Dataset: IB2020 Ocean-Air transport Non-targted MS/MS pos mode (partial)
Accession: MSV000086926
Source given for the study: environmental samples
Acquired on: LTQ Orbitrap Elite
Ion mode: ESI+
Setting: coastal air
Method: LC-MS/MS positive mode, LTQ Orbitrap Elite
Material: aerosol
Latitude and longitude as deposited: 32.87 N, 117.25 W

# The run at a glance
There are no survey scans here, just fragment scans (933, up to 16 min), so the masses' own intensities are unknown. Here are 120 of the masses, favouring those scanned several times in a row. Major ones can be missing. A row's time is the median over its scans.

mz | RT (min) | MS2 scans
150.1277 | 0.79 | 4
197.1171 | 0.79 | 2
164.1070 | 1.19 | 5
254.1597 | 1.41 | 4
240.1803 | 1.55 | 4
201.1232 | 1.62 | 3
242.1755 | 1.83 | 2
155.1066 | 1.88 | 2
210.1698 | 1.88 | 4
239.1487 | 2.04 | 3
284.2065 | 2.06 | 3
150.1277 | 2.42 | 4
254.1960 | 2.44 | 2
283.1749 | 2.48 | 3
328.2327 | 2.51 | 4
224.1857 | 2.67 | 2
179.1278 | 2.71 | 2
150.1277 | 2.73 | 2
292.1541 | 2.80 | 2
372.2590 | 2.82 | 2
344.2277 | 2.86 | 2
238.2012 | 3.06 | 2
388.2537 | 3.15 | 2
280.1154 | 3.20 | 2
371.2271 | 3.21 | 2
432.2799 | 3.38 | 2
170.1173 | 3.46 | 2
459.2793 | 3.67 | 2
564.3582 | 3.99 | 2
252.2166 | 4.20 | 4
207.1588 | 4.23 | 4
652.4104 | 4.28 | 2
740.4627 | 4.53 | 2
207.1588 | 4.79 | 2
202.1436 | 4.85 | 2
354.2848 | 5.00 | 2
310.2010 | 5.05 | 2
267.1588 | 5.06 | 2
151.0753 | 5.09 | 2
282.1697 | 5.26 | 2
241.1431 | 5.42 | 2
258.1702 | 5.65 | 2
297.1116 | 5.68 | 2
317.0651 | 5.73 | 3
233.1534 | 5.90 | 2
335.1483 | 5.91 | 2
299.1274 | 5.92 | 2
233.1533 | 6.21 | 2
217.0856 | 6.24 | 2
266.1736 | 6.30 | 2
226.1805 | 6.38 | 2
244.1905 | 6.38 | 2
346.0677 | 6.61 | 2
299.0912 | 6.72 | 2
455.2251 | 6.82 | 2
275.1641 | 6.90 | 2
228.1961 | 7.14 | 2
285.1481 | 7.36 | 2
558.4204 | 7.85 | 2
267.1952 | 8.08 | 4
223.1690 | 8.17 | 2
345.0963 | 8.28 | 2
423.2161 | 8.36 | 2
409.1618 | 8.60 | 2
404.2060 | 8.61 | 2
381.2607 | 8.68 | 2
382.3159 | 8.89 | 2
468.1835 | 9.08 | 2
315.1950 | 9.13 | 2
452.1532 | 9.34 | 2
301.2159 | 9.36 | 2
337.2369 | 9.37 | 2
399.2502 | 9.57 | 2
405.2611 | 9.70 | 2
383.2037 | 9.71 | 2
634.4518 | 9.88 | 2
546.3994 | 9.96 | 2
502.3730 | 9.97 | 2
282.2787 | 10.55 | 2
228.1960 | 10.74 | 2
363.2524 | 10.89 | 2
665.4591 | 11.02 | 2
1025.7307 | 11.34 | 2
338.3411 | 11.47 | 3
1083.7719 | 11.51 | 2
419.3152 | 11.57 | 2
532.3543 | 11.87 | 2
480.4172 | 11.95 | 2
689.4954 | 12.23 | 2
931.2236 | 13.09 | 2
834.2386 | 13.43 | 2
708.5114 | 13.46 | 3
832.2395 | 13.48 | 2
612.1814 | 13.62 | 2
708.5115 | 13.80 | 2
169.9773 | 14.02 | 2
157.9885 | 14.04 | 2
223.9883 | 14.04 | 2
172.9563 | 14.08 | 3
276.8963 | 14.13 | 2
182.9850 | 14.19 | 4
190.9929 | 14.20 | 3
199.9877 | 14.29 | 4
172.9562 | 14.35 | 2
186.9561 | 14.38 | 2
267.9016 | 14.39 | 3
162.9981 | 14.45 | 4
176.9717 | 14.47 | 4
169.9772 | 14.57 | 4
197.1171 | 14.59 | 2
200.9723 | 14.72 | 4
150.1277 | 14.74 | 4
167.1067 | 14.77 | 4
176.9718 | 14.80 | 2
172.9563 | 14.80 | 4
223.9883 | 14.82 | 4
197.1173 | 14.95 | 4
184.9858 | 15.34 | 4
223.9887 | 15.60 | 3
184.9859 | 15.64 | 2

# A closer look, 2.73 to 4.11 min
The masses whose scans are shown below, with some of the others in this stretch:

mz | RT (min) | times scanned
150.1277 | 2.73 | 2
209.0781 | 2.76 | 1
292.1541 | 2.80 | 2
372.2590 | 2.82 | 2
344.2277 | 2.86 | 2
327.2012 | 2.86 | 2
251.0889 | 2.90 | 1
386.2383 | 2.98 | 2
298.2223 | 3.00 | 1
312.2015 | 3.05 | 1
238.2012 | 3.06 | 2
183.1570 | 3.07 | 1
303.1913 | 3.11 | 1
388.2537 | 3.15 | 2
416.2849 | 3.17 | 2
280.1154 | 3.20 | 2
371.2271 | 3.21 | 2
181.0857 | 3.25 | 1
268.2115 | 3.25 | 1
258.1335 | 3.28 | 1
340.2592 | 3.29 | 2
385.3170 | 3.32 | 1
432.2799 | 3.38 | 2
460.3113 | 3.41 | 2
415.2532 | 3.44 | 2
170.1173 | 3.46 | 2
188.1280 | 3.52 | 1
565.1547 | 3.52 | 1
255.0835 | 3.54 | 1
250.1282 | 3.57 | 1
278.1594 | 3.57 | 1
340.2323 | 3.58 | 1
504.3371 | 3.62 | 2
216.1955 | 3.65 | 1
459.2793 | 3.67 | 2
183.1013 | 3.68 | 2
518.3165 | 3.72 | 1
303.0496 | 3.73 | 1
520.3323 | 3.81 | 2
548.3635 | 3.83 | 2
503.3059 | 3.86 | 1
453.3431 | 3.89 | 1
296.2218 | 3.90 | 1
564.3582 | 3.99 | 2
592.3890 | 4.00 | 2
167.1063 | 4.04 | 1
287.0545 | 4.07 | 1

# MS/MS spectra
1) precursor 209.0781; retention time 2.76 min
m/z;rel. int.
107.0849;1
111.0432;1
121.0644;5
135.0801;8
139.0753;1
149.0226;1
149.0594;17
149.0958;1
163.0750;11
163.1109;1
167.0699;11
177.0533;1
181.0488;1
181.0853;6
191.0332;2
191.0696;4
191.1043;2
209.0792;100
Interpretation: Likely formula C11H12O4 ([M+H]+, ion C11H13O4+).
Fragment ions: 107.0849: C8H11+; 111.0432: C6H7O2+ loss of C5H6O2; 121.0644: C8H9O+ loss of C3H4O3; 135.0801: C9H11O+ loss of C2H2O3; 139.0753: C8H11O2+ loss of C3H2O2; 149.0226: C8H5O3+ loss of C3H8O; 149.0594: C9H9O2+ loss of C2H4O2; 163.0750: C10H11O2+ loss of CH2O2; 167.0699: C9H11O3+ loss of C2H2O; 181.0488: C9H9O4+ loss of C2H4; 181.0853: C10H13O3+ loss of CO; 191.0696: C11H11O3+ loss of H2O; 209.0792: precursor

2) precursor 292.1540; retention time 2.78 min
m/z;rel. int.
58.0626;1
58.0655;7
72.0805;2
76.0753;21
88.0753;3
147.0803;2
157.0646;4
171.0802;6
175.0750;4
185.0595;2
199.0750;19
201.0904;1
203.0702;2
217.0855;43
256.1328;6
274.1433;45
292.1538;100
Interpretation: Likely formula C16H21NO4 ([M+H]+, ion C16H22NO4+).
Fragment ions: 58.0655: C3H8N+; 72.0805: C4H10N+; 76.0753: C3H10NO+; 88.0753: C4H10NO+; 157.0646: C11H9O+; 171.0802: C12H11O+; 175.0750: C11H11O2+; 199.0750: C13H11O2+; 203.0702: C12H11O3+ loss of C4H11NO; 217.0855: C13H13O3+ loss of C3H9NO; 256.1328: C16H18NO2+ loss of 2 H2O; 274.1433: C16H20NO3+ loss of H2O; 292.1538: precursor

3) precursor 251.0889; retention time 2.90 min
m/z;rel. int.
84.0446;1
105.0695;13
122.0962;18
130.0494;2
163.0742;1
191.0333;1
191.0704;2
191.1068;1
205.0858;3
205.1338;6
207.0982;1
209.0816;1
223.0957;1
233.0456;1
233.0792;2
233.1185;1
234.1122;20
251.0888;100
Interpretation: Best ion formula, uncertain: C11H16NaO5+. Another ion of the same compound would help confirm this.

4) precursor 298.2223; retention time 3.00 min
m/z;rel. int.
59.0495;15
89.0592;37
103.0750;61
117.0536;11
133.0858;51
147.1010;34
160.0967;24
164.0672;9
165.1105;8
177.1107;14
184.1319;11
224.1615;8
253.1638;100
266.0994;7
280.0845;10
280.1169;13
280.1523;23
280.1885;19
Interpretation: Ion formula C13H32NO6+; adduct and structure open. Class: Organooxygen compounds.
Fragment ions: 59.0495: C3H7O+; 89.0592: C4H9O2+; 103.0750: C5H11O2+; 117.0536: C5H9O3+; 133.0858: C6H13O3+; 147.1010: C7H15O3+; 160.0967: C7H14NO3+; 253.1638: C11H25O6+ loss of C2H7N

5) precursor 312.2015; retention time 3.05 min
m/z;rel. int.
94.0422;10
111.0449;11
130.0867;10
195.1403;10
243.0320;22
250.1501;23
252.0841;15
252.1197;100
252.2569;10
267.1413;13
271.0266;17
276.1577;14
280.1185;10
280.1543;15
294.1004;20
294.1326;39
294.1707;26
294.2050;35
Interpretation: Ion formula C13H30NO7+; adduct and structure open. A better scan would help confirm this.

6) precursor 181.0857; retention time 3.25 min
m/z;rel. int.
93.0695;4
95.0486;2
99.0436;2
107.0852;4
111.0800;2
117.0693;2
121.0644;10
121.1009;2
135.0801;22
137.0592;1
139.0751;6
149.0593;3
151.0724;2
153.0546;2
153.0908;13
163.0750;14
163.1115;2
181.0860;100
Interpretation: Ion formula C10H13O3+; adduct and structure open.
Fragment ions: 93.0695: C7H9+ loss of C3H4O3; 95.0486: C6H7O+ loss of C4H6O2; 99.0436: C5H7O2+ loss of C5H6O; 107.0852: C8H11+ loss of C2H2O3; 111.0800: C7H11O+ loss of C3H2O2; 117.0693: C9H9+ loss of CH2O2 + H2O; 121.0644: C8H9O+ loss of C2H4O2; 135.0801: C9H11O+ loss of CH2O2; 137.0592: C8H9O2+ loss of C2H4O; 139.0751: C8H11O2+ loss of C2H2O; 149.0593: C9H9O2+ loss of CH4O; 153.0546: C8H9O3+ loss of C2H4; 153.0908: C9H13O2+ loss of CO; 163.0750: C10H11O2+ loss of H2O; 181.0860: precursor

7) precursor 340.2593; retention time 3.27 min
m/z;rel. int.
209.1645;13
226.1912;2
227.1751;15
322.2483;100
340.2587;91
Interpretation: Ion formula C18H34N3O3+; adduct and structure open. Class: Lactams.
Fragment ions: 209.1645: C12H21N2O+; 227.1751: C12H23N2O2+; 322.2483: C18H32N3O2+ loss of H2O; 340.2587: precursor

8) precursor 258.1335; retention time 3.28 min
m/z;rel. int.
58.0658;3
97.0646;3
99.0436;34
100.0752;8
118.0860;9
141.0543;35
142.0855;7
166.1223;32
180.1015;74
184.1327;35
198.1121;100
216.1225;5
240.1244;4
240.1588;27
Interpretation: Ion formula C12H20NO5+; adduct and structure open.
Fragment ions: 99.0436: C5H7O2+; 100.0752: C5H10NO+; 118.0860: C5H12NO2+; 141.0543: C7H9O3+; 142.0855: C7H12NO2+; 166.1223: C10H16NO+ loss of C2H4O4; 180.1015: C10H14NO2+ loss of C2H6O3; 184.1327: C10H18NO2+ loss of C2H2O3; 198.1121: C10H16NO3+ loss of C2H4O2; 216.1225: C10H18NO4+ loss of C2H2O

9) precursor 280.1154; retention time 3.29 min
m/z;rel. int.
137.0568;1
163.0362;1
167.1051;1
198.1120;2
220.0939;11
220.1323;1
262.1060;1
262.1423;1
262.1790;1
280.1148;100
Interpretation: Likely formula C12H19NO5 ([M+Na]+, ion C12H19NNaO5+).
Fragment ions: 137.0568: C6H10NaO2+; 163.0362: C7H8NaO3+; 198.1120: C10H16NO3+ loss of C2H3NaO2; 220.0939: C10H15NNaO3+ loss of C2H4O2; 280.1148: precursor

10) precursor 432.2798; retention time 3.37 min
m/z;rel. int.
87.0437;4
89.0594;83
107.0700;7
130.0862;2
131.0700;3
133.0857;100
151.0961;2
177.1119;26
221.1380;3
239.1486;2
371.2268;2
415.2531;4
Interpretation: Likely Nonaethylene glycol, OCCOCCOCCOCCOCCOCCOCCOCCOCCO (C18H38O10, [M+NH4]+). Class: Organooxygen compounds.
Candidates for C18H38O10 [M+NH4]+, with the chance of each: Nonaethylene glycol, OCCOCCOCCOCCOCCOCCOCCOCCOCCO 88%; not listed 12%
Fragment ions: 89.0594: C4H9O2+ from *CCOCCO; 107.0700: C4H11O3+ from *OCCOCCO; 133.0857: C6H13O3+ from *CCOCCOCCO; 177.1119: C8H17O4+ from *CCOCCOCCOCCO; 415.2531: C18H39O10+ loss of NH3

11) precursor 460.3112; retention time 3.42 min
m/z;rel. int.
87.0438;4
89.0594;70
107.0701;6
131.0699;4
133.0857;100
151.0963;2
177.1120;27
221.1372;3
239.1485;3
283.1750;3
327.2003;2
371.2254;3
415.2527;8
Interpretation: Tentatively PEG-10EO, CCOCCOCCOCCOCCOCCOCCOCCOCCOCCO (C20H42O10, [M+NH4]+). Class: Organooxygen compounds.
Candidates for C20H42O10 [M+NH4]+, with the chance of each: PEG-10EO, CCOCCOCCOCCOCCOCCOCCOCCOCCOCCO 54%; not listed 46%
Fragment ions: 89.0594: C4H9O2+; 107.0701: C4H11O3+; 133.0857: C6H13O3+; 177.1120: C8H17O4+; 415.2527: C18H39O10+ loss of C2H7N

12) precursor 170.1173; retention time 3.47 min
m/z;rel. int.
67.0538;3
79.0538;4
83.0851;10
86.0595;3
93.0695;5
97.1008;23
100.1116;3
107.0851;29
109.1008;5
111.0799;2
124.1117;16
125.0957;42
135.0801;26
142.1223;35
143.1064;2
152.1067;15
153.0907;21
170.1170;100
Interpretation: Ion formula C9H16NO2+; adduct and structure open.
Fragment ions: 67.0538: C5H7+; 79.0538: C6H7+ loss of C3H9NO2; 83.0851: C6H11+ loss of C3H5NO2; 86.0595: C4H8NO+ loss of C5H8O; 93.0695: C7H9+ loss of C2H7NO2; 97.1008: C7H13+ loss of C2H3NO2; 100.1116: C6H14N+ loss of C3H2O2; 107.0851: C8H11+ loss of CH5NO2; 109.1008: C8H13+ loss of CH3NO2; 111.0799: C7H11O+ loss of C2H5NO; 124.1117: C8H14N+ loss of CH2O2; 125.0957: C8H13O+ loss of CH3NO; 135.0801: C9H11O+ loss of H2O + NH3; 142.1223: C8H16NO+ loss of CO; 143.1064: C8H15O2+ loss of HCN; 152.1067: C9H14NO+ loss of H2O; 153.0907: C9H13O2+ loss of NH3; 170.1170: precursor

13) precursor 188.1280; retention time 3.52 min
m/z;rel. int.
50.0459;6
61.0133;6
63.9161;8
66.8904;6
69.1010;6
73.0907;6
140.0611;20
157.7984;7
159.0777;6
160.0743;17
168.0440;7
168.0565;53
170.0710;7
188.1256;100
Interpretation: Best ion formula, uncertain: C9H18NO3+. A better scan would help confirm this.

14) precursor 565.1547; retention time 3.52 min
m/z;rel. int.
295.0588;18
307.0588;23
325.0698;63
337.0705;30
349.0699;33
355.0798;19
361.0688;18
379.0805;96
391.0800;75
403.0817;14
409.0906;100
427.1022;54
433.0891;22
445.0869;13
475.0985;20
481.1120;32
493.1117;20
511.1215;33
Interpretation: Ion formula C26H29O14+; adduct and structure open.

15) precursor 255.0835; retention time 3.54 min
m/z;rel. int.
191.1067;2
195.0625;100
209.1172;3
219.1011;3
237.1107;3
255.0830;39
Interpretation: Likely formula C10H16O6 ([M+Na]+, ion C10H16NaO6+).
Candidates for C10H16O6 [M+Na]+, with the chance of each: 4-acetyloxyoctanedioic acid, CC(=O)OC(CCCC(=O)O)CCC(=O)O 9%; 3-(2-acetyloxypropan-2-yl)pentanedioic acid, CC(=O)OC(C)(C)C(CC(=O)O)CC(=O)O 4%; not listed 87%
Fragment ions: 195.0625: C8H12NaO4+ loss of C2H4O2; 255.0830: precursor

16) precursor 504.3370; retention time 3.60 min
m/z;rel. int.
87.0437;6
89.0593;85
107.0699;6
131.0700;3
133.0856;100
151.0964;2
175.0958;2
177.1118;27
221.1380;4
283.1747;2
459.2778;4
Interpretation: Tentatively CCOCCOCCOCCOCCOCCOCCOCCOCCOCCOCCO (C22H46O11, [M+NH4]+). Class: Organooxygen compounds.
Candidates for C22H46O11 [M+NH4]+, with the chance of each: CCOCCOCCOCCOCCOCCOCCOCCOCCOCCOCCO 64%; OCCOCCOCCOCCOCCCCOCCOCCOCCOCCOCCO 3%; not listed 33%
Fragment ions: 87.0437: C4H7O2+; 89.0593: C4H9O2+; 107.0699: C4H11O3+; 133.0856: C6H13O3+; 177.1118: C8H17O4+

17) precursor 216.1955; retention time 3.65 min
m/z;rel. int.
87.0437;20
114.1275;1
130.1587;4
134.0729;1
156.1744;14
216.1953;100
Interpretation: Likely formula C12H25NO2 ([M+H]+, ion C12H26NO2+).
Fragment ions: 87.0437: C4H7O2+; 130.1587: C8H20N+ loss of C4H6O2; 156.1744: C10H22N+ loss of C2H4O2; 216.1953: precursor

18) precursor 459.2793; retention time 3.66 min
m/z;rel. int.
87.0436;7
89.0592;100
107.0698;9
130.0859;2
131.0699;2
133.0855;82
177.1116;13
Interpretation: Likely decaethylene glycol, OCCOCCOCCOCCOCCOCCOCCOCCOCCOCCO (C20H42O11, [M+H]+). Class: Organooxygen compounds.
Candidates for C20H42O11 [M+H]+, with the chance of each: decaethylene glycol, OCCOCCOCCOCCOCCOCCOCCOCCOCCOCCO 70%; not listed 30%
Fragment ions: 87.0436: C4H7O2+; 89.0592: C4H9O2+ from *CCOCCO; 107.0698: C4H11O3+ from *OCCOCCO; 133.0855: C6H13O3+ from *CCOCCOCCO; 177.1116: C8H17O4+ from *CCOCCOCCOCCO

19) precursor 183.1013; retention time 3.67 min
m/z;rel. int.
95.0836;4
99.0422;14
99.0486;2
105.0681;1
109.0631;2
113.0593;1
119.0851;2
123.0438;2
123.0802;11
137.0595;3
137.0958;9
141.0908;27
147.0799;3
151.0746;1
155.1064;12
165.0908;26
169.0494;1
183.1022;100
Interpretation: Ion formula C10H15O3+; adduct and structure open.
Fragment ions: 113.0593: C6H9O2+ loss of C4H6O; 119.0851: C9H11+ loss of CH2O2 + H2O; 123.0438: C7H7O2+ loss of C3H8O; 123.0802: C8H11O+ loss of C2H4O2; 137.0595: C8H9O2+ loss of C2H6O; 137.0958: C9H13O+ loss of CH2O2; 141.0908: C8H13O2+ loss of C2H2O; 147.0799: C10H11O+ loss of 2 H2O; 151.0746: C9H11O2+ loss of CH4O; 155.1064: C9H15O2+ loss of CO; 165.0908: C10H13O2+ loss of H2O; 183.1022: precursor

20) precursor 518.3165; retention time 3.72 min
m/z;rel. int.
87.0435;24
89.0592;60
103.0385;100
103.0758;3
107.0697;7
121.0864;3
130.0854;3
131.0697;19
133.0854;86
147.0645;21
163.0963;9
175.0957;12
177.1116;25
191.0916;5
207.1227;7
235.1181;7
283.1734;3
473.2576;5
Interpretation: Likely formula C22H44O12 ([M+NH4]+, ion C22H48NO12+). Class: Carboxylic acids and derivatives.
Candidates for C22H44O12 [M+NH4]+, with the chance of each: CCOC(=O)COCCOCCOCCOCCOCCOCCOCCOCCOCCO (in silico) 20%; COC(=O)CCOCCOCCOCCOCCOCCOCCOCCOCCOCCO 3%; not listed 77%
Fragment ions: 87.0435: C4H7O2+; 89.0592: C4H9O2+; 103.0385: C4H7O3+; 107.0697: C4H11O3+; 131.0697: C6H11O3+; 133.0854: C6H13O3+; 147.0645: C6H11O4+; 163.0963: C7H15O4+; 175.0957: C8H15O4+; 177.1116: C8H17O4+; 191.0916: C8H15O5+; 207.1227: C9H19O5+; 235.1181: C10H19O6+; 473.2576: C20H41O12+ loss of C2H7N

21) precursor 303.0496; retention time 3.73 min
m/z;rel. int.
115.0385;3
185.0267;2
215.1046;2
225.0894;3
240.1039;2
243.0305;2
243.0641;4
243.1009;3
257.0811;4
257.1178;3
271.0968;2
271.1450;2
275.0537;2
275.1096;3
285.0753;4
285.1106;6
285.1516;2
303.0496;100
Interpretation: Best ion formula, uncertain: C15H11O7+.

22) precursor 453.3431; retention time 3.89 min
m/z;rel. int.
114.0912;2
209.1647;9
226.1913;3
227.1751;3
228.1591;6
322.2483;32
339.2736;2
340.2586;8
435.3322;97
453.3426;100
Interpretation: Tentatively O=C1CCCCCNC(=O)CCCCCNC(=O)CCCCCNC(=O)CCCCCN1 (C24H44N4O4, [M+H]+). Class: Lactams.
Candidates for C24H44N4O4 [M+H]+, with the chance of each: O=C1CCCCCNC(=O)CCCCCNC(=O)CCCCCNC(=O)CCCCCN1 64%; not listed 36%
Fragment ions: 209.1647: C12H21N2O+; 228.1591: C12H22NO3+; 322.2483: C18H32N3O2+; 340.2586: C18H34N3O3+; 435.3322: C24H43N4O3+ loss of H2O; 453.3426: precursor

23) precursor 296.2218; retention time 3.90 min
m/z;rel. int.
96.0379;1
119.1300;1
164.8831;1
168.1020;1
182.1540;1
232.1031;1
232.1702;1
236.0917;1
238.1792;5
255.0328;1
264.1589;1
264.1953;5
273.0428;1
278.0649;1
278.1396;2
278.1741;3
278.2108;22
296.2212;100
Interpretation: Likely formula C17H29NO3 ([M+H]+, ion C17H30NO3+).
Fragment ions: 168.1020: C9H14NO2+; 232.1702: C15H22NO+; 238.1792: C14H24NO2+ loss of C3H6O; 264.1953: C16H26NO2+ loss of CH4O; 278.2108: C17H28NO2+ loss of H2O; 296.2212: precursor

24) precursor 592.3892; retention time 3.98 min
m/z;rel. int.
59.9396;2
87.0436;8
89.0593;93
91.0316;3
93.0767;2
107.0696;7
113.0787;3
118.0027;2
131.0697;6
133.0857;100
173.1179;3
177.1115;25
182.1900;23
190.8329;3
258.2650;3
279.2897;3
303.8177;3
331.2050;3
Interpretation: Best ion formula, uncertain: C26H58NO13+. Class: Organooxygen compounds.
Fragment ions: 87.0436: C4H7O2+; 89.0593: C4H9O2+; 107.0696: C4H11O3+; 131.0697: C6H11O3+; 133.0857: C6H13O3+; 177.1115: C8H17O4+; 182.1900: C12H24N+

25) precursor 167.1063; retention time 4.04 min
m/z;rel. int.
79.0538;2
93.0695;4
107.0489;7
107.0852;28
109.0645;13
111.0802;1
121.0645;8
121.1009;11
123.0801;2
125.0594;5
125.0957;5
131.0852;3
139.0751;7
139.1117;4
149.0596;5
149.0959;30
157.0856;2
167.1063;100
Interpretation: Ion formula C10H15O2+; adduct and structure open.
Fragment ions: 79.0538: C6H7+ loss of C4H8O2; 93.0695: C7H9+ loss of C3H6O2; 107.0489: C7H7O+ loss of C3H8O; 107.0852: C8H11+ loss of C2H4O2; 109.0645: C7H9O+ loss of C3H6O; 111.0802: C7H11O+ loss of C3H4O; 121.0645: C8H9O+ loss of C2H6O; 121.1009: C9H13+ loss of CH2O2; 123.0801: C8H11O+ loss of C2H4O; 125.0594: C7H9O2+ loss of C3H6; 125.0957: C8H13O+ loss of C2H2O; 131.0852: C10H11+ loss of 2 H2O; 139.0751: C8H11O2+ loss of C2H4; 139.1117: C9H15O+ loss of CO; 149.0959: C10H13O+ loss of H2O; 167.1063: precursor

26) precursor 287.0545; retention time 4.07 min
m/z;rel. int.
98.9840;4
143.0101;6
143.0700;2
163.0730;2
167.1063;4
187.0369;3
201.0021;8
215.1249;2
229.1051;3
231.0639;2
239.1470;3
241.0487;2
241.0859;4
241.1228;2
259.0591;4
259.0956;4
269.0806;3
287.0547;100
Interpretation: Precursor loses CO to 259.0591, CH2O2 to 241.0487.

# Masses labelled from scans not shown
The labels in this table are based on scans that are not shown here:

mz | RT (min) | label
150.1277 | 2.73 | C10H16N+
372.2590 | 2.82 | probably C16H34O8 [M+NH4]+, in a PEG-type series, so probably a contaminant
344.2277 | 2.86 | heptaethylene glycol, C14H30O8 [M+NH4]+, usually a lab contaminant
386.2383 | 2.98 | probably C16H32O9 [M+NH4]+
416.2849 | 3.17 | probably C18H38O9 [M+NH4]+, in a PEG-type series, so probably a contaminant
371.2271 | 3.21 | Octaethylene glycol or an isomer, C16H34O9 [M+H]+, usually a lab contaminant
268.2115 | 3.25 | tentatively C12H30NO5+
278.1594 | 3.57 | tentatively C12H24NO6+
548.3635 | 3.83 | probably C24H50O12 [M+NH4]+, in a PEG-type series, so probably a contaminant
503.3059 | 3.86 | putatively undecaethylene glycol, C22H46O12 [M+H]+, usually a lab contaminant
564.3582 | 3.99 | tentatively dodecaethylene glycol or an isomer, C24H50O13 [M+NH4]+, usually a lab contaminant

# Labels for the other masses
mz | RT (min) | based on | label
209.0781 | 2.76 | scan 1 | probably C11H12O4 [M+H]+
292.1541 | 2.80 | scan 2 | probably C16H21NO4 [M+H]+
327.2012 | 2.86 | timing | probably [M+H]+ of the molecule that gives 344.2277 (heptaethylene glycol), usually a lab contaminant
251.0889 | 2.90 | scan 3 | tentatively C11H16NaO5+
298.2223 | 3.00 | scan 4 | C13H32NO6+
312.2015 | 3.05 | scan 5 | probably C13H30NO7+
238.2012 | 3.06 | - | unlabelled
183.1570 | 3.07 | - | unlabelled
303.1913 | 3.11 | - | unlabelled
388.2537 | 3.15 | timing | probably [M+NH4]+ of the molecule that gives 371.2271 (Octaethylene glycol or an isomer), usually a lab contaminant
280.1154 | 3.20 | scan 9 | probably C12H19NO5 [M+Na]+
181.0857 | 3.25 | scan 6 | C10H13O3+
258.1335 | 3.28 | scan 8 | C12H20NO5+
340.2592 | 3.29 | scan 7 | C18H34N3O3+
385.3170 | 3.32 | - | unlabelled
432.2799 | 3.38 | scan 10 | likely Nonaethylene glycol, C18H38O10 [M+NH4]+, usually a lab contaminant
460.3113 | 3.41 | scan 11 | tentatively PEG-10EO, C20H42O10 [M+NH4]+, usually a lab contaminant
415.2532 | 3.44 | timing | probably [M+H]+ of the molecule that gives 432.2799 (likely Nonaethylene glycol), usually a lab contaminant
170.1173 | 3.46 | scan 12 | C9H16NO2+
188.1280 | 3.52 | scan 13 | tentatively C9H18NO3+
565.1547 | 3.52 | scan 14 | probably C26H29O14+
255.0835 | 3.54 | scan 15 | probably C10H16O6 [M+Na]+
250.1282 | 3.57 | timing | probably [M+NH4]+ of the molecule that gives 255.0835 (C10H16O6)
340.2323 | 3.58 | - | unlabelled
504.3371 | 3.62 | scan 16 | tentatively CCOCCOCCOCCOCCOCCOCCOCCOCCOCCOCCO, C22H46O11 [M+NH4]+, usually a lab contaminant
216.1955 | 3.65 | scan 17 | probably C12H25NO2 [M+H]+
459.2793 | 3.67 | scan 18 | likely decaethylene glycol, C20H42O11 [M+H]+, usually a lab contaminant
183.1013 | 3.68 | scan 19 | C10H15O3+
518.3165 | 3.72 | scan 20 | probably C22H44O12 [M+NH4]+
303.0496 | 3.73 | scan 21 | tentatively C15H11O7+
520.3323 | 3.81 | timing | probably [M+NH4]+ of the molecule that gives 503.3059 (putatively undecaethylene glycol), usually a lab contaminant
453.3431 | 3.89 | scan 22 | tentatively O=C1CCCCCNC(=O)CCCCCNC(=O)CCCCCNC(=O)CCCCCN1, C24H44N4O4 [M+H]+, usually a lab contaminant
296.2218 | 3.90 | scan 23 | probably C17H29NO3 [M+H]+
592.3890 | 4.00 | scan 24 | tentatively C26H58NO13+, in a PEG-type series, so probably a contaminant
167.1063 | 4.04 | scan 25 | C10H15O2+
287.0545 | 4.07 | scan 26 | unlabelled

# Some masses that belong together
- At 2.86 min, 2 masses probably come from one molecule, heptaethylene glycol (C14H30O8), usually a lab contaminant: 344.2277 [M+NH4]+ and 327.2012 [M+H]+.
- At 3.21 min, 2 masses probably come from one molecule, Octaethylene glycol or an isomer (C16H34O9), usually a lab contaminant: 371.2271 [M+H]+ and 388.2537 [M+NH4]+.
- At 3.38 min, 2 masses probably come from one molecule, likely Nonaethylene glycol (C18H38O10), usually a lab contaminant: 432.2799 [M+NH4]+ and 415.2532 [M+H]+.
- At 3.54 min, 2 masses probably come from one molecule, C10H16O6: 255.0835 [M+Na]+ and 250.1282 [M+NH4]+.
- At 3.86 min, 2 masses probably come from one molecule, putatively undecaethylene glycol (C22H46O12), usually a lab contaminant: 503.3059 [M+H]+ and 520.3323 [M+NH4]+.